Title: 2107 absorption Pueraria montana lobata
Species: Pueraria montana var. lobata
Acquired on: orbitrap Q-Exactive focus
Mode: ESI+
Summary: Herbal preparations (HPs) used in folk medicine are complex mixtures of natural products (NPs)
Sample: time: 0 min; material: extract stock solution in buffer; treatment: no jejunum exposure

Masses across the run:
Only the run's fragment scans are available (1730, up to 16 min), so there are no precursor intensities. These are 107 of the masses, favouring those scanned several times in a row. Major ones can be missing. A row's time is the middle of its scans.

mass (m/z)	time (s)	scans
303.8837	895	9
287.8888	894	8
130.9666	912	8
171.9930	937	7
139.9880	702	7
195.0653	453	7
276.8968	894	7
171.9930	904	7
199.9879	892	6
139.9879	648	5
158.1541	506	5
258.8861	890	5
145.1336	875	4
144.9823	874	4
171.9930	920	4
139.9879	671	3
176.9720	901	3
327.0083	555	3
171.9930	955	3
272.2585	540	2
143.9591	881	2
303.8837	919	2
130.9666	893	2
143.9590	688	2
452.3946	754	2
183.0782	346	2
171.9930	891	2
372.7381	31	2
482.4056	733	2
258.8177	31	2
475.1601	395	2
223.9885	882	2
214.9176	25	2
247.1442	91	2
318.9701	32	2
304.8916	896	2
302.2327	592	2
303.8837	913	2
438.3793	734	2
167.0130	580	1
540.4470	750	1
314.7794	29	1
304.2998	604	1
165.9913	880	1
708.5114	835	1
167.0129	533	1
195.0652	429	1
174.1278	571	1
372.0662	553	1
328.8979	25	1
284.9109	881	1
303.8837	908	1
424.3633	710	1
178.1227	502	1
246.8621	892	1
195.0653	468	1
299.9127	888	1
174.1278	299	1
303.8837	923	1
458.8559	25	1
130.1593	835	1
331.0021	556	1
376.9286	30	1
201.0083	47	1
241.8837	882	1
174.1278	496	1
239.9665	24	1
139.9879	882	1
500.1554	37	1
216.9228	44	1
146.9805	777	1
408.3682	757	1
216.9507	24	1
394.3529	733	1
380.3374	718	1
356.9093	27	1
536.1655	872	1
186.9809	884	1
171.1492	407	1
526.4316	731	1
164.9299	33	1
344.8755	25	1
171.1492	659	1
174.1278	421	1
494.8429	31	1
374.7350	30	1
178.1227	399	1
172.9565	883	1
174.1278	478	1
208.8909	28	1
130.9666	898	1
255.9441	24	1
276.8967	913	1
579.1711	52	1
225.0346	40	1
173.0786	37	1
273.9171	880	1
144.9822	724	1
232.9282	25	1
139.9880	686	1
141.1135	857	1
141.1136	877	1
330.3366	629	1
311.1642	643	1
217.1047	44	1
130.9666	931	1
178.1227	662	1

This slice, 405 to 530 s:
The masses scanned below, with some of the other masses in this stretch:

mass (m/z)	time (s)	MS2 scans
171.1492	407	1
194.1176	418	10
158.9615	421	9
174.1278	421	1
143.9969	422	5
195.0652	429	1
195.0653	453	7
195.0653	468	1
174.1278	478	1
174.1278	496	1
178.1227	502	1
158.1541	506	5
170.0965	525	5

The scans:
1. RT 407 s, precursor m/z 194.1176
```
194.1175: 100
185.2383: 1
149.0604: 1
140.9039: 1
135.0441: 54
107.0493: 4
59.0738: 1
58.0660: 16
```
Tentatively (4-carboxyphenyl)methyl-trimethylazanium, C[N+](C)(C)Cc1ccc(C(=O)O)cc1 (C11H16NO2, [M]+). (p = 0.58).
Candidates for C11H16NO2 [M]+, with the chance of each: 58% (4-carboxyphenyl)methyl-trimethylazanium, C[N+](C)(C)Cc1ccc(C(=O)O)cc1; 6% (3-carboxyphenyl)methyl-trimethylazanium, C[N+](C)(C)Cc1cccc(C(=O)O)c1; 36% other
Peaks: 58.0660: C3H8N+; 107.0493: C7H7O+ loss of C4H9NO; 135.0441: C8H7O2+ loss of C3H9N; 194.1175: C11H16NO2+ precursor

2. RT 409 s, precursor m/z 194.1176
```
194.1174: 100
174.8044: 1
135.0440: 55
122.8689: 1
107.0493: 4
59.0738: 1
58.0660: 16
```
Tentatively (4-carboxyphenyl)methyl-trimethylazanium, C[N+](C)(C)Cc1ccc(C(=O)O)cc1 (C11H16NO2, [M]+). (p = 0.58).
Candidates for C11H16NO2 [M]+, with the chance of each: 58% (4-carboxyphenyl)methyl-trimethylazanium, C[N+](C)(C)Cc1ccc(C(=O)O)cc1; 6% (3-carboxyphenyl)methyl-trimethylazanium, C[N+](C)(C)Cc1cccc(C(=O)O)c1; 36% other
Peaks: 58.0660: C3H8N+; 107.0493: C7H7O+ loss of C4H9NO; 135.0440: C8H7O2+ loss of C3H9N; 194.1174: C11H16NO2+ precursor

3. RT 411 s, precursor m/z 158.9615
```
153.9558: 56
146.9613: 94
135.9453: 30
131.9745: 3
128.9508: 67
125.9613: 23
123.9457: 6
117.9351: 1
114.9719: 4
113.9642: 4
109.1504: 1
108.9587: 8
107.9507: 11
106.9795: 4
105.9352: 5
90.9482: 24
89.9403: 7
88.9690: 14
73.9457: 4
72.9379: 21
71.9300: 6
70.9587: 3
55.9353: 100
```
Likely salt cluster ion. (p = 0.80)

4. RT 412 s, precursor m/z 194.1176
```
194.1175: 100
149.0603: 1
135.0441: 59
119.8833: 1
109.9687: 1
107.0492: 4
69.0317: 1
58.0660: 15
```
Tentatively (4-carboxyphenyl)methyl-trimethylazanium, C[N+](C)(C)Cc1ccc(C(=O)O)cc1 (C11H16NO2, [M]+). (p = 0.58).
Candidates for C11H16NO2 [M]+, with the chance of each: 58% (4-carboxyphenyl)methyl-trimethylazanium, C[N+](C)(C)Cc1ccc(C(=O)O)cc1; 6% (3-carboxyphenyl)methyl-trimethylazanium, C[N+](C)(C)Cc1cccc(C(=O)O)c1; 36% other
Peaks: 58.0660: C3H8N+; 107.0492: C7H7O+ loss of C4H9NO; 135.0441: C8H7O2+ loss of C3H9N; 194.1175: C11H16NO2+ precursor

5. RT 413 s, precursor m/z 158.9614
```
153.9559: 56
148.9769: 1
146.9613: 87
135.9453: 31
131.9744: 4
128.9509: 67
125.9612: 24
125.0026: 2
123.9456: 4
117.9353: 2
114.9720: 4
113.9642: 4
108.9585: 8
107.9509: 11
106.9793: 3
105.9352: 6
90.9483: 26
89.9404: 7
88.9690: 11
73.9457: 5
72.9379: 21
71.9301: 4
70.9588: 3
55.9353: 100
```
Likely salt cluster ion. (p = 0.80)

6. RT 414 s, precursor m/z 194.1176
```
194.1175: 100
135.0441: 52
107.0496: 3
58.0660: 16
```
Tentatively (4-carboxyphenyl)methyl-trimethylazanium, C[N+](C)(C)Cc1ccc(C(=O)O)cc1 (C11H16NO2, [M]+). (p = 0.58).
Candidates for C11H16NO2 [M]+, with the chance of each: 58% (4-carboxyphenyl)methyl-trimethylazanium, C[N+](C)(C)Cc1ccc(C(=O)O)cc1; 6% (3-carboxyphenyl)methyl-trimethylazanium, C[N+](C)(C)Cc1cccc(C(=O)O)c1; 36% other
Peaks: 58.0660: C3H8N+; 107.0496: C7H7O+ loss of C4H9NO; 135.0441: C8H7O2+ loss of C3H9N; 194.1175: C11H16NO2+ precursor

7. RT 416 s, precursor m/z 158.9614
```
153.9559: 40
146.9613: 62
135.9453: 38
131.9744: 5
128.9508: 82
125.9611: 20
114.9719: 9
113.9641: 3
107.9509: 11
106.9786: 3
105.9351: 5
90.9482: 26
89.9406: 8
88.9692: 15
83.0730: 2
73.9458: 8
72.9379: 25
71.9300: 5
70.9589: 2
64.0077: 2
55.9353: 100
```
Likely salt cluster ion. (p = 0.80)

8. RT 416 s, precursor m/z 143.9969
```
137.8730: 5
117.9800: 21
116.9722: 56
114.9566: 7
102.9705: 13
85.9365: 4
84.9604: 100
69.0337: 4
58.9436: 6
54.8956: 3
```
Likely inorganic or metal-containing ion. (p = 0.80)

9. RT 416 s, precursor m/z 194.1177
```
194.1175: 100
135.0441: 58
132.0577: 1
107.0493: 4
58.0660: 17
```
Tentatively (4-carboxyphenyl)methyl-trimethylazanium, C[N+](C)(C)Cc1ccc(C(=O)O)cc1 (C11H16NO2, [M]+). (p = 0.58).
Candidates for C11H16NO2 [M]+, with the chance of each: 58% (4-carboxyphenyl)methyl-trimethylazanium, C[N+](C)(C)Cc1ccc(C(=O)O)cc1; 6% (3-carboxyphenyl)methyl-trimethylazanium, C[N+](C)(C)Cc1cccc(C(=O)O)c1; 36% other
Peaks: 58.0660: C3H8N+; 107.0493: C7H7O+ loss of C4H9NO; 135.0441: C8H7O2+ loss of C3H9N; 194.1175: C11H16NO2+ precursor

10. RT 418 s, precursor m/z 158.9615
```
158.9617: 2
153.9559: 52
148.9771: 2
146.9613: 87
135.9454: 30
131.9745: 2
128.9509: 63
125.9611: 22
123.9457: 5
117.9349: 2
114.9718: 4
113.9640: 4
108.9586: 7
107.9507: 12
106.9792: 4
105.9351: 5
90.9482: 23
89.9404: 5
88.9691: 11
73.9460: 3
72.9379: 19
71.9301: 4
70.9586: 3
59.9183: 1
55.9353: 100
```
Likely salt cluster ion. (p = 0.80)

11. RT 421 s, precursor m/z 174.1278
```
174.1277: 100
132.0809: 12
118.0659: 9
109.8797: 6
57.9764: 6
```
Likely formula C12H15N ([M+H]+, ion C12H16N+). (p = 0.90).
Candidates for C12H15N [M+H]+, with the chance of each: 14% 1-Butyl-1H-indole, CCCCn1ccc2ccccc21; 86% other
Peaks: 118.0659: C8H8N+ loss of C4H8; 132.0809: C9H10N+ loss of C3H6; 174.1277: C12H16N+ precursor

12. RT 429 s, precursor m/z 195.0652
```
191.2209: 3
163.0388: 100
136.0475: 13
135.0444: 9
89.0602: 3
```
Likely formula C10H10O4 ([M+H]+, ion C10H11O4+). (p = 0.98).
Peaks: 135.0444: C8H7O2+ loss of C2H4O2; 163.0388: C9H7O3+ loss of CH4O

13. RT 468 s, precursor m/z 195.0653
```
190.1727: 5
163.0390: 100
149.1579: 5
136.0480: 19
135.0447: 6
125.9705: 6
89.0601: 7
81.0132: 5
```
Likely formula C10H10O4 ([M+H]+, ion C10H11O4+). (p = 0.96).
Peaks: 135.0447: C8H7O2+ loss of C2H4O2; 163.0390: C9H7O3+ loss of CH4O

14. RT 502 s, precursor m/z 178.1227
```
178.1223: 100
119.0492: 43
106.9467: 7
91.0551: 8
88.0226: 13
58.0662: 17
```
The ion is C11H16NO+. This scan alone may not settle the call. (p = 0.98).
Candidates for C11H16NO [M]+, with the chance of each: 47% trimethyl(phenacyl)azanium, C[N+](C)(C)CC(=O)c1ccccc1; 53% other
Peaks: 58.0662: C3H8N+; 91.0551: C7H7+ loss of C4H9NO; 119.0492: C8H7O+ loss of C3H9N; 178.1223: C11H16NO+ precursor

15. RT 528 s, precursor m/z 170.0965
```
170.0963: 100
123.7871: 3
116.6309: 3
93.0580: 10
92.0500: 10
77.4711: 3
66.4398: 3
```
The ion is C12H12N+. (p = 1.00).
Peaks: 92.0500: C6H6N+ loss of C6H6; 93.0580: C6H7N+•; 170.0963: C12H12N+ precursor

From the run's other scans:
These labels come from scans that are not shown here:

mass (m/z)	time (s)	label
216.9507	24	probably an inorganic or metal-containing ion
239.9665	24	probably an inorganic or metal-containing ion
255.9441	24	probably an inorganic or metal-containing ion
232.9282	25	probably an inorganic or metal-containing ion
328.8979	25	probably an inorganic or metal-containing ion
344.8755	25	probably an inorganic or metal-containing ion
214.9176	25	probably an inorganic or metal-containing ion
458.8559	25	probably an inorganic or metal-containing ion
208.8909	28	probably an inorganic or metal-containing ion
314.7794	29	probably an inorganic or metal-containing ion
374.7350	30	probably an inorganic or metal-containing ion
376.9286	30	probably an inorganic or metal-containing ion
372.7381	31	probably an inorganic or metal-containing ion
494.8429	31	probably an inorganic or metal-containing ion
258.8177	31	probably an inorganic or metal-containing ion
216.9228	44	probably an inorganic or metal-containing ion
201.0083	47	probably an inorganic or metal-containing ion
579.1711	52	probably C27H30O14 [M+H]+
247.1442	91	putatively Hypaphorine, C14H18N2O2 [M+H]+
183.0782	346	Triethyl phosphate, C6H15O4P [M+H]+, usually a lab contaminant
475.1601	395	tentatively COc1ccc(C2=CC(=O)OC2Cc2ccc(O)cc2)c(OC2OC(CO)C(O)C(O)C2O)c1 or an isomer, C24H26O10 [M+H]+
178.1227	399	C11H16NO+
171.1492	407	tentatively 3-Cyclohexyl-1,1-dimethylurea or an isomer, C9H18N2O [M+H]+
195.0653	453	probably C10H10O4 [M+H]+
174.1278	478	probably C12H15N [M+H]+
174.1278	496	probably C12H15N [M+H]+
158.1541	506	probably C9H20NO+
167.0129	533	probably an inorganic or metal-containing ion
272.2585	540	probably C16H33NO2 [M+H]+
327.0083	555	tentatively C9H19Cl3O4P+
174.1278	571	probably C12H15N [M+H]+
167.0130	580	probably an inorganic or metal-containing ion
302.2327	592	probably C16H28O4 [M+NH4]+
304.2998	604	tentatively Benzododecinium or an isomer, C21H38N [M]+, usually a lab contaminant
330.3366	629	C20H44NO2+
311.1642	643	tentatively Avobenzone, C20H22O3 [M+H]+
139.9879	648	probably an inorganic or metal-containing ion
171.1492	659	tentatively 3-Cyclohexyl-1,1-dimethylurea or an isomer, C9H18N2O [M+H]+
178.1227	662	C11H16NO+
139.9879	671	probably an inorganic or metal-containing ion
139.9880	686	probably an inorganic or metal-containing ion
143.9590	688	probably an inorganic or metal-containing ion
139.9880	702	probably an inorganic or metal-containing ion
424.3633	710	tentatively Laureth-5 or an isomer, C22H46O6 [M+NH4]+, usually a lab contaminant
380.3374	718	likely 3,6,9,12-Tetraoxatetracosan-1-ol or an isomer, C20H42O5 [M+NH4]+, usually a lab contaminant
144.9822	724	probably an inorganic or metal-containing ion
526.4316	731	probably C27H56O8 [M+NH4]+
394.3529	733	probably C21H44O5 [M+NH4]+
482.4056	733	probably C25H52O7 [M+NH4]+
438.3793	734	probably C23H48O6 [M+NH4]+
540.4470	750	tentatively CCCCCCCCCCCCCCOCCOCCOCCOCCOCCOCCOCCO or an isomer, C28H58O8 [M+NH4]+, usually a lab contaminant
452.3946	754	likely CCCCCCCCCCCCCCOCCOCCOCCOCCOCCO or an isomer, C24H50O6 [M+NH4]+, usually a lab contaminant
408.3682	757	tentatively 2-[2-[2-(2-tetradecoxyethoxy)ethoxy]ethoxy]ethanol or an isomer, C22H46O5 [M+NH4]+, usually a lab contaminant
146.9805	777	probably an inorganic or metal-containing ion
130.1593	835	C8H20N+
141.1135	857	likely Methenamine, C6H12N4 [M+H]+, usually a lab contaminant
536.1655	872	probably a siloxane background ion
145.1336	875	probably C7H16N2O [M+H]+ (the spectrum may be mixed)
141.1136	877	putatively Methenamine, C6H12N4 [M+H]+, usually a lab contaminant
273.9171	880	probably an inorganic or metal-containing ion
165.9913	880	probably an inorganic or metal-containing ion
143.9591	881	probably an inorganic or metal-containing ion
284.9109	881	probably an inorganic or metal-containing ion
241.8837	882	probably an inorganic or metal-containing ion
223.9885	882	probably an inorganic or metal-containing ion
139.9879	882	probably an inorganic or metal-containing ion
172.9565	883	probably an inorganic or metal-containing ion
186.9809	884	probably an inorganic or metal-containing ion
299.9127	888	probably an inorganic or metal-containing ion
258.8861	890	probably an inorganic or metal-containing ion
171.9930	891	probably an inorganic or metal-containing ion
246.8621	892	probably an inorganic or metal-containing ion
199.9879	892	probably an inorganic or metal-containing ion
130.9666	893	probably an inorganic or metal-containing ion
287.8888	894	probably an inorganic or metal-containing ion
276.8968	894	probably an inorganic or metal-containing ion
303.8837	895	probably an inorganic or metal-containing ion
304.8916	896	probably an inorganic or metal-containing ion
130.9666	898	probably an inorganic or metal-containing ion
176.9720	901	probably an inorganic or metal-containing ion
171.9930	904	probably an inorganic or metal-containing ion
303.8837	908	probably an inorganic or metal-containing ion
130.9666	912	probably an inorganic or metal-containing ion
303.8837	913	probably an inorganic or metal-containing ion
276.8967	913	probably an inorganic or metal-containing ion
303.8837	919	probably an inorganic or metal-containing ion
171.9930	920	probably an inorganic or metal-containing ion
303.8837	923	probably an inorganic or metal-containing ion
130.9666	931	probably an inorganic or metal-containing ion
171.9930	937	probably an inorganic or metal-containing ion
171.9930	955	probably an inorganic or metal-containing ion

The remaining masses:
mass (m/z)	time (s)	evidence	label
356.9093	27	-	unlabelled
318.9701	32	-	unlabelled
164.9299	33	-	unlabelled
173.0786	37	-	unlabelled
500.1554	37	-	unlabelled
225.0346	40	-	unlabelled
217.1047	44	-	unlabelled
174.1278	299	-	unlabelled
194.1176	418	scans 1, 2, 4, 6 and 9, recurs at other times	tentatively (4-carboxyphenyl)methyl-trimethylazanium, C11H16NO2 [M]+, usually a lab contaminant (perhaps background, or a peak's tail)
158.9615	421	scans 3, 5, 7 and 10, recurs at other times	probably a salt cluster ion (perhaps background, or a peak's tail)
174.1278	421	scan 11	probably C12H15N [M+H]+
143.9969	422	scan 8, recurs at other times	probably an inorganic or metal-containing ion (perhaps background, or a peak's tail)
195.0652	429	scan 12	probably C10H10O4 [M+H]+
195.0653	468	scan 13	probably C10H10O4 [M+H]+
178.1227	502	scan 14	probably C11H16NO+
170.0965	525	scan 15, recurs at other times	C12H12N+ (perhaps background, or a peak's tail)
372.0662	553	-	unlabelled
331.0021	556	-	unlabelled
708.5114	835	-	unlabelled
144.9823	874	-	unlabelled